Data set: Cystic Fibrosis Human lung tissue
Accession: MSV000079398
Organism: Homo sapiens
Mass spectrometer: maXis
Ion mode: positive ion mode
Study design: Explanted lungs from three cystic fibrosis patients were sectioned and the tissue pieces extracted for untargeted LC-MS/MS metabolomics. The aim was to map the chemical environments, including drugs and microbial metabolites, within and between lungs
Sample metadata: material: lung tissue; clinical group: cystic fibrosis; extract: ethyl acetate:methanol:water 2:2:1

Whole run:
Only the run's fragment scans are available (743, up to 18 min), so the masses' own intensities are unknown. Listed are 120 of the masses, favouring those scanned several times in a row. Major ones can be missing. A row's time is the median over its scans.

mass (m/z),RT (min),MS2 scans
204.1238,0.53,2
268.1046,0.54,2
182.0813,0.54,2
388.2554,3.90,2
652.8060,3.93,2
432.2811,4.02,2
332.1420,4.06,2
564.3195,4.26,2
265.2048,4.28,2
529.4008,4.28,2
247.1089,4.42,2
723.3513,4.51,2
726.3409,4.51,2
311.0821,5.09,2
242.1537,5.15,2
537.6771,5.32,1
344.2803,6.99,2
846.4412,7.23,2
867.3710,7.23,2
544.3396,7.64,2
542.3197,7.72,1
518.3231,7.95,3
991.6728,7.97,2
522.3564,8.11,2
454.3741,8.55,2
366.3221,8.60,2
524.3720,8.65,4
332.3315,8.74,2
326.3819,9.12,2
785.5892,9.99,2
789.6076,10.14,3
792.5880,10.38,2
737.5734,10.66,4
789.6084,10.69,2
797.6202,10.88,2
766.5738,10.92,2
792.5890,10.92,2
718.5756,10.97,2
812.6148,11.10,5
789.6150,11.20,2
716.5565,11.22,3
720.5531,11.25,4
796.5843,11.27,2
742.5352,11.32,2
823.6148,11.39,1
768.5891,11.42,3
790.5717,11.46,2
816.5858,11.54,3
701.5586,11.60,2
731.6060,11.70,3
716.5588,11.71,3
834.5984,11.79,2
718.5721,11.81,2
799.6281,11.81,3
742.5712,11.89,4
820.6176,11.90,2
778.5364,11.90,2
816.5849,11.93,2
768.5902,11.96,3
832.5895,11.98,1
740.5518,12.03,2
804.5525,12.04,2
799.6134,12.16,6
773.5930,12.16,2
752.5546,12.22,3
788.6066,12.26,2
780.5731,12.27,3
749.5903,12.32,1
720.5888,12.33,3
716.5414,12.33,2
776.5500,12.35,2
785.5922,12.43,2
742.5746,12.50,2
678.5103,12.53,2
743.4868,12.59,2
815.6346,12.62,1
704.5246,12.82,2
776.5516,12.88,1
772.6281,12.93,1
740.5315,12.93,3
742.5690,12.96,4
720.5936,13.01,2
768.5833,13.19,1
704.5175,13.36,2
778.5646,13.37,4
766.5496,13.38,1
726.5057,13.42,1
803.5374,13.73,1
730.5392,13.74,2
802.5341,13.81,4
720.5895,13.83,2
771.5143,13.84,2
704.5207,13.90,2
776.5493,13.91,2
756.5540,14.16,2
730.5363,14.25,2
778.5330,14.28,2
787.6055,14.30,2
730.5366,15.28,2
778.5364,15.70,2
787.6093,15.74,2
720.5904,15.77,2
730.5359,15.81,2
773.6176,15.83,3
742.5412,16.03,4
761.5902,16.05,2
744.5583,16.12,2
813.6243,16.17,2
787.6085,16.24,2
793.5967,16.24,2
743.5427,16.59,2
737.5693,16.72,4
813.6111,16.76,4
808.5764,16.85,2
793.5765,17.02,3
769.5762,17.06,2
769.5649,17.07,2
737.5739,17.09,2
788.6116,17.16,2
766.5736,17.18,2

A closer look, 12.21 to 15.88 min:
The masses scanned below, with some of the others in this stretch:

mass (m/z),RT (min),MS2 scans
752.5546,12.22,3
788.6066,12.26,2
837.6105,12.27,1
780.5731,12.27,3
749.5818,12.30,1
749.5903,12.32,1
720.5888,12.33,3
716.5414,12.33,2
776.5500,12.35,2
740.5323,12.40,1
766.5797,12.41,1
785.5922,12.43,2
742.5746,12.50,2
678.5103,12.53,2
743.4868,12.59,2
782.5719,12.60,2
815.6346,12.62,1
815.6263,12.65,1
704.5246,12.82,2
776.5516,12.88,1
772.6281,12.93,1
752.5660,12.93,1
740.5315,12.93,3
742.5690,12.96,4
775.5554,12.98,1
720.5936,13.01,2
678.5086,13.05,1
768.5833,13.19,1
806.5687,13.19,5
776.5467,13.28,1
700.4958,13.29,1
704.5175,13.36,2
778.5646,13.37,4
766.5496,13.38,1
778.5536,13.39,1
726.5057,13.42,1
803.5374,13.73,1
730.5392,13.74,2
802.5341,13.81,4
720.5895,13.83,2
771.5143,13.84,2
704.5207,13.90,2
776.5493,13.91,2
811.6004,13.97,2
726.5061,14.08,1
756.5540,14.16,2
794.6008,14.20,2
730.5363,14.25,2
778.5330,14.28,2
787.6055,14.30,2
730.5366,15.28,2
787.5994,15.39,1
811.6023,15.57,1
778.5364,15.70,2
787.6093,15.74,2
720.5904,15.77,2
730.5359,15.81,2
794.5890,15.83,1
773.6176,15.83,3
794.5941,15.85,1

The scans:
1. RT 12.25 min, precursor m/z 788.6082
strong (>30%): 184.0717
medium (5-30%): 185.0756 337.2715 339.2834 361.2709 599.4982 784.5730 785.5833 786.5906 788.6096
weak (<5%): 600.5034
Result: Tentative composition C44H87NO8P+. (p = 0.65).
Assigned peaks: 337.2715 = C21H37O3+; 361.2709 = C23H37O3+; 788.6096 = precursor

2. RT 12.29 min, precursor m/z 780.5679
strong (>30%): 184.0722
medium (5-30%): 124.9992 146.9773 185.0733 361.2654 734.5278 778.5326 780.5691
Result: A weak lead: SM 38:7;O3, C43H75N2O7P, [M+NH4]+. A better scan would help confirm this. (p = 0.51).
Assigned peaks: 734.5278 = C41H73N3O6P+ loss of C2H6O; 780.5691 = precursor

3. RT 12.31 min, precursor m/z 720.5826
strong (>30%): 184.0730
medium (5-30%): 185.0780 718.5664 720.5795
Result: Likely the lipid PC O-32:0 (C40H82NO7P, [M+H]+). A better scan would help confirm this. (p = 0.81)

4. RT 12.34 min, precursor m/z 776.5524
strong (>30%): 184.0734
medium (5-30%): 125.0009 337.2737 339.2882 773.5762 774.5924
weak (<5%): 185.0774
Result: Tentative composition C41H79NO10P+.
Assigned peaks: 337.2737 = C21H37O3+; 339.2882 = C21H39O3+

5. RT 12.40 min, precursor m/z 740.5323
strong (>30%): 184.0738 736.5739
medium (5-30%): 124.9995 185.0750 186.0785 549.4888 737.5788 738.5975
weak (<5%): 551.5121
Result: Tentative composition C41H75NO8P+. A better scan would help confirm this. (p = 0.59).
Assigned peaks: 549.4888 = C35H65O4+

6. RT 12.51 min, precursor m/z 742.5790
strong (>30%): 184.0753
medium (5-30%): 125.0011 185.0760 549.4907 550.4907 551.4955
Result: Tentative composition C40H82NNaO7P+. (p = 0.87). Class: Glycerophospholipids. Another ion of the same compound would help confirm this.
Assigned peaks: 550.4907 = C31H69NO4P+

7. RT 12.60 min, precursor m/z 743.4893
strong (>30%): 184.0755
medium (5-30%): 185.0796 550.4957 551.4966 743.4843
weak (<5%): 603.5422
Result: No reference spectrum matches. Tentative formulas, best first: C40H72O10P+ 0.12.

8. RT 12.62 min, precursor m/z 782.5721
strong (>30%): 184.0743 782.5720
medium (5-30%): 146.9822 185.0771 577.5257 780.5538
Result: Tentative composition C44H81NO8P+. (p = 0.70). Class: Glycerophospholipids.
Assigned peaks: 577.5257 = C37H69O4+; 782.5720 = precursor

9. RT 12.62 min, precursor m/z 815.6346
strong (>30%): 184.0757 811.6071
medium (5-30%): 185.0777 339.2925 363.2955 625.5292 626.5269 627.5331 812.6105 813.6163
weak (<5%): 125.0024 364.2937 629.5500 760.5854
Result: Tentative composition C45H88N2O8P+.
Assigned peaks: 626.5269 = C37H73NO4P+; 760.5854 = C42H83NO8P+ loss of C3H5N

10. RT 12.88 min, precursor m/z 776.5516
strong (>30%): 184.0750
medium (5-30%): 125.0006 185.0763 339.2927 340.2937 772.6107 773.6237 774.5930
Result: Tentative composition C41H79NO10P+. A better scan would help confirm this. (p = 0.55)

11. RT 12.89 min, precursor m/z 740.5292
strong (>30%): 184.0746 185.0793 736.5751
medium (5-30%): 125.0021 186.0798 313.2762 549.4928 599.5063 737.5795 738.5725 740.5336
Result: Tentative composition C41H75NO8P+. A better scan would help confirm this. (p = 0.80).
Assigned peaks: 313.2762 = C19H37O3+; 549.4928 = C35H65O4+; 599.5063 = C39H67O4+

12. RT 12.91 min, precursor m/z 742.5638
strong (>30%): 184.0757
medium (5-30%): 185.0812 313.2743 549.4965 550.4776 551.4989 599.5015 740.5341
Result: Tentative composition C40H82NNaO7P+. Another ion of the same compound would help confirm this. (p = 0.68).
Assigned peaks: 313.2743 = C19H37O3+

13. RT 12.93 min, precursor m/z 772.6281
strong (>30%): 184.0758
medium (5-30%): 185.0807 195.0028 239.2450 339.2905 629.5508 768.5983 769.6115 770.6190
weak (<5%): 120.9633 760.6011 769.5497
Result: Likely formula C44H86NO7P ([M+H]+, ion C44H87NO7P+). A better scan would help confirm this. (p = 0.93).
Assigned peaks: 339.2905 = C21H39O3+; 629.5508 = C41H73O4+

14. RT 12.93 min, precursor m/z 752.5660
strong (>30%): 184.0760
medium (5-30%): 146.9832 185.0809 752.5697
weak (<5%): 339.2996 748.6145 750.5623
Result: Tentative composition C43H79NO7P+. A better scan would help confirm this. (p = 0.58).
Assigned peaks: 146.9832 = C4H4O4P+

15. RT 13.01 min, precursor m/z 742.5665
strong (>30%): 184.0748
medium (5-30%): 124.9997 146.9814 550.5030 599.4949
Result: Likely formula C42H80NO7P ([M+H]+, ion C42H81NO7P+). A better scan would help confirm this. (p = 0.77).
Assigned peaks: 550.5030 = C31H69NO4P+

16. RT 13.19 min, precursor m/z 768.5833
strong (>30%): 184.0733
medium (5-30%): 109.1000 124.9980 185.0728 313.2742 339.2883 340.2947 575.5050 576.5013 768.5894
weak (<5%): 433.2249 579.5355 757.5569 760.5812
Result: Tentative composition C44H83NO7P+. A better scan would help confirm this. (p = 0.61).
Assigned peaks: 109.1000 = C8H13+; 313.2742 = C19H37O3+; 339.2883 = C21H39O3+; 575.5050 = C37H67O4+; 576.5013 = C36H66NO4+; 579.5355 = C37H71O4+; 768.5894 = precursor

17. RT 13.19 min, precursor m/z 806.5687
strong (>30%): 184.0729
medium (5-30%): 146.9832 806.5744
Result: The ion is C46H81NO8P+. A better scan would help confirm this. (p = 0.97).
Assigned peaks: 146.9832 = C4H4O4P+; 806.5744 = precursor

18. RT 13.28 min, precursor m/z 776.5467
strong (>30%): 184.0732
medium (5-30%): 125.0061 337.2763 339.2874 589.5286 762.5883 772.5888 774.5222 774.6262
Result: Likely formula C41H78NO10P ([M+H]+, ion C41H79NO10P+). (p = 0.81).
Assigned peaks: 337.2763 = C21H37O3+; 339.2874 = C21H39O3+

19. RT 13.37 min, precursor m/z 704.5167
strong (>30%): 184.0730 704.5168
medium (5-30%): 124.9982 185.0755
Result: Likely formula C38H74NO8P ([M+H]+, ion C38H75NO8P+). (p = 0.79)

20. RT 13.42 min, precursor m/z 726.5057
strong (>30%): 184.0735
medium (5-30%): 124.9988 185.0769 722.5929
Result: Tentative composition C38H74NNaO8P+. (p = 0.78) Class: Glycerophospholipids. Another ion of the same compound would help confirm this.

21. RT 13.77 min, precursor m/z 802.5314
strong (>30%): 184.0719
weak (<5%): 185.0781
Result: Likely the lipid PC 38:8 (C46H76NO8P, [M+H]+). A better scan would help confirm this. (p = 0.72)

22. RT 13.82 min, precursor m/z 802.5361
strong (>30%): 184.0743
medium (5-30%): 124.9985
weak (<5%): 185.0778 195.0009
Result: Likely the lipid PC 38:8 (C46H76NO8P, [M+H]+). A better scan would help confirm this. (p = 0.74)

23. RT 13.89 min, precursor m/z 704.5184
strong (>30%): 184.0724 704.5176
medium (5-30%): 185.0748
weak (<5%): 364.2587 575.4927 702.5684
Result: Likely formula C38H74NO8P ([M+H]+, ion C38H75NO8P+). (p = 0.82).
Assigned peaks: 364.2587 = C18H39NO4P+; 704.5176 = precursor

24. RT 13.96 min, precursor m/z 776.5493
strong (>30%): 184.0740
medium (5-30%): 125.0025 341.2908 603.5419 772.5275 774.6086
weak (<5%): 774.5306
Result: Tentative composition C41H79NO10P+.

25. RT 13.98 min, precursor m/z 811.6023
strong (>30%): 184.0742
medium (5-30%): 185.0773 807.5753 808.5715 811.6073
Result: Likely the lipid PC 38:4 (C46H84NO8P, [M+H]+). What was isolated is the M+1 isotope of that ion. (p = 0.70)

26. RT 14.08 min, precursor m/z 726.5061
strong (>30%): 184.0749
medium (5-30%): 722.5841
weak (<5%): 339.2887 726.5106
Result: Likely the lipid PC 32:4 (C40H72NO8P, [M+H]+). (p = 0.82).
Assigned peaks: 339.2887 = C21H39O3+; 726.5106 = precursor

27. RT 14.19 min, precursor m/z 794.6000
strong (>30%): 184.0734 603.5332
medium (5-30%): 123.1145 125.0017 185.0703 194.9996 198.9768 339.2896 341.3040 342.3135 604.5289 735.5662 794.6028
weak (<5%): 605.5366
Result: Tentative composition C42H85NO10P+. (p = 0.65).
Assigned peaks: 339.2896 = C21H39O3+; 341.3040 = C21H41O3+

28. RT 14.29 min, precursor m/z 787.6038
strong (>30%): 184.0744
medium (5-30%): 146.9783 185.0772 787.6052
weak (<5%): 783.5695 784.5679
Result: Tentative composition C44H85NO8P+. What was isolated is the M+1 isotope of that ion. (p = 0.78)

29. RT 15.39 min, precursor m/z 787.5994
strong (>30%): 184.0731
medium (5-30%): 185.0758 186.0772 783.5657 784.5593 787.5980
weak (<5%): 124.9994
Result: Tentative composition C44H85NO8P+. What was isolated is the M+1 isotope of that ion. (p = 0.63)

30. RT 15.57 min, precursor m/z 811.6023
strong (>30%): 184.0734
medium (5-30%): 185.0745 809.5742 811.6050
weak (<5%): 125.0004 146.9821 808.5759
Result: Likely the lipid PC 38:4 (C46H84NO8P, [M+H]+). What was isolated is the M+1 isotope of that ion. (p = 0.83)

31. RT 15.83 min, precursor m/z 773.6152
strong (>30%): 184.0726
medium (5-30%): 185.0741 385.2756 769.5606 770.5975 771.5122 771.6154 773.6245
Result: Likely the lipid SM 38:2;O3 (C43H85N2O7P, [M+H]+). (p = 0.83)

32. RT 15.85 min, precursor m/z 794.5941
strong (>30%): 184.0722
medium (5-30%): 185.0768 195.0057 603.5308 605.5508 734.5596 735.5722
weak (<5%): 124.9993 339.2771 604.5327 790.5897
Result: Tentative composition C42H85NO10P+. (p = 0.65).
Assigned peaks: 605.5508 = C39H73O4+

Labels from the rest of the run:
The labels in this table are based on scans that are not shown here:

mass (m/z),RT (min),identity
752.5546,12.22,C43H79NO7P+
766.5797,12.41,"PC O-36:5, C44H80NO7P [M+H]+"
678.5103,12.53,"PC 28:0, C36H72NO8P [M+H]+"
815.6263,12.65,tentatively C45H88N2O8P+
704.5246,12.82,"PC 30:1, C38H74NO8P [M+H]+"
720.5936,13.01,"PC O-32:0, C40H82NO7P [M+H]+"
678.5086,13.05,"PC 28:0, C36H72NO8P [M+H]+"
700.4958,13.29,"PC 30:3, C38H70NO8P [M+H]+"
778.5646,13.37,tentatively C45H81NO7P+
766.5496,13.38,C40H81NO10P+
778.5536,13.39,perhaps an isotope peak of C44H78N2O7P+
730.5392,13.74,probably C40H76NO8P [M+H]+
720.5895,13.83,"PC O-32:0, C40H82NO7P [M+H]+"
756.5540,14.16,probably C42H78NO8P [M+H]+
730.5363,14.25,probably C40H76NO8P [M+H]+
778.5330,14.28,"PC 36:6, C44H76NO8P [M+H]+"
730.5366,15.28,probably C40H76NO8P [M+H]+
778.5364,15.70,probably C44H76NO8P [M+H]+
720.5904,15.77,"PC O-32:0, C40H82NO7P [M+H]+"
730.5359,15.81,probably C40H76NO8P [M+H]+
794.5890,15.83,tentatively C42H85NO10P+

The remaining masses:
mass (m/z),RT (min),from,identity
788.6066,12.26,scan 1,tentatively C44H87NO8P+
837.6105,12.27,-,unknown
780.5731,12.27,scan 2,"tentatively SM 38:7;O3, C43H75N2O7P [M+NH4]+"
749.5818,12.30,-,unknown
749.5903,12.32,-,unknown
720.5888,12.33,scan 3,"likely PC O-32:0, C40H82NO7P [M+H]+"
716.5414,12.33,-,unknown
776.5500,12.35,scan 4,tentatively C41H79NO10P+
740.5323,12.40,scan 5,tentatively C41H75NO8P+
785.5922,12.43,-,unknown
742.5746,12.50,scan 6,tentatively C40H82NNaO7P+
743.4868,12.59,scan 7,unknown
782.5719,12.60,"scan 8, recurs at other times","tentatively C44H81NO8P+ (perhaps background, or a peak's tail)"
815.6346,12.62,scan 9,tentatively C45H88N2O8P+
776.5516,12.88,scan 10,tentatively C41H79NO10P+
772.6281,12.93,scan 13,probably C44H86NO7P [M+H]+
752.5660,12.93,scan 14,tentatively C43H79NO7P+
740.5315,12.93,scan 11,tentatively C41H75NO8P+
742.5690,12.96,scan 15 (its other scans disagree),probably C42H80NO7P [M+H]+
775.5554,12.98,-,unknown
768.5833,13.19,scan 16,tentatively C44H83NO7P+
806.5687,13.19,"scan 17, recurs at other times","probably C46H81NO8P+ (perhaps background, or a peak's tail)"
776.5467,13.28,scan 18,probably C41H78NO10P [M+H]+
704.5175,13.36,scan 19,probably C38H74NO8P [M+H]+
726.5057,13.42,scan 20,tentatively C38H74NNaO8P+
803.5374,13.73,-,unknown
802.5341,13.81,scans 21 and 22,"likely PC 38:8, C46H76NO8P [M+H]+"
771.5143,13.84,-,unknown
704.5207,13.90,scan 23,probably C38H74NO8P [M+H]+
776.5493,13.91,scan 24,tentatively C41H79NO10P+
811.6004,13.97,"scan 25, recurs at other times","perhaps an isotope peak of C46H85NO8P+ (perhaps background, or a peak's tail)"
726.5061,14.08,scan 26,"likely PC 32:4, C40H72NO8P [M+H]+"
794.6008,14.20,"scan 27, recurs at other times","tentatively C42H85NO10P+ (perhaps background, or a peak's tail)"
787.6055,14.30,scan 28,perhaps an isotope peak of C44H85NO8P+
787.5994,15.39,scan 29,perhaps an isotope peak of C44H85NO8P+
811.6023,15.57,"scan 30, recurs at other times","perhaps an isotope peak of C46H85NO8P+ (perhaps background, or a peak's tail)"
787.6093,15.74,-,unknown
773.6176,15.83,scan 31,"likely SM 38:2;O3, C43H85N2O7P [M+H]+"
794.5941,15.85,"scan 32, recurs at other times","tentatively C42H85NO10P+ (perhaps background, or a peak's tail)"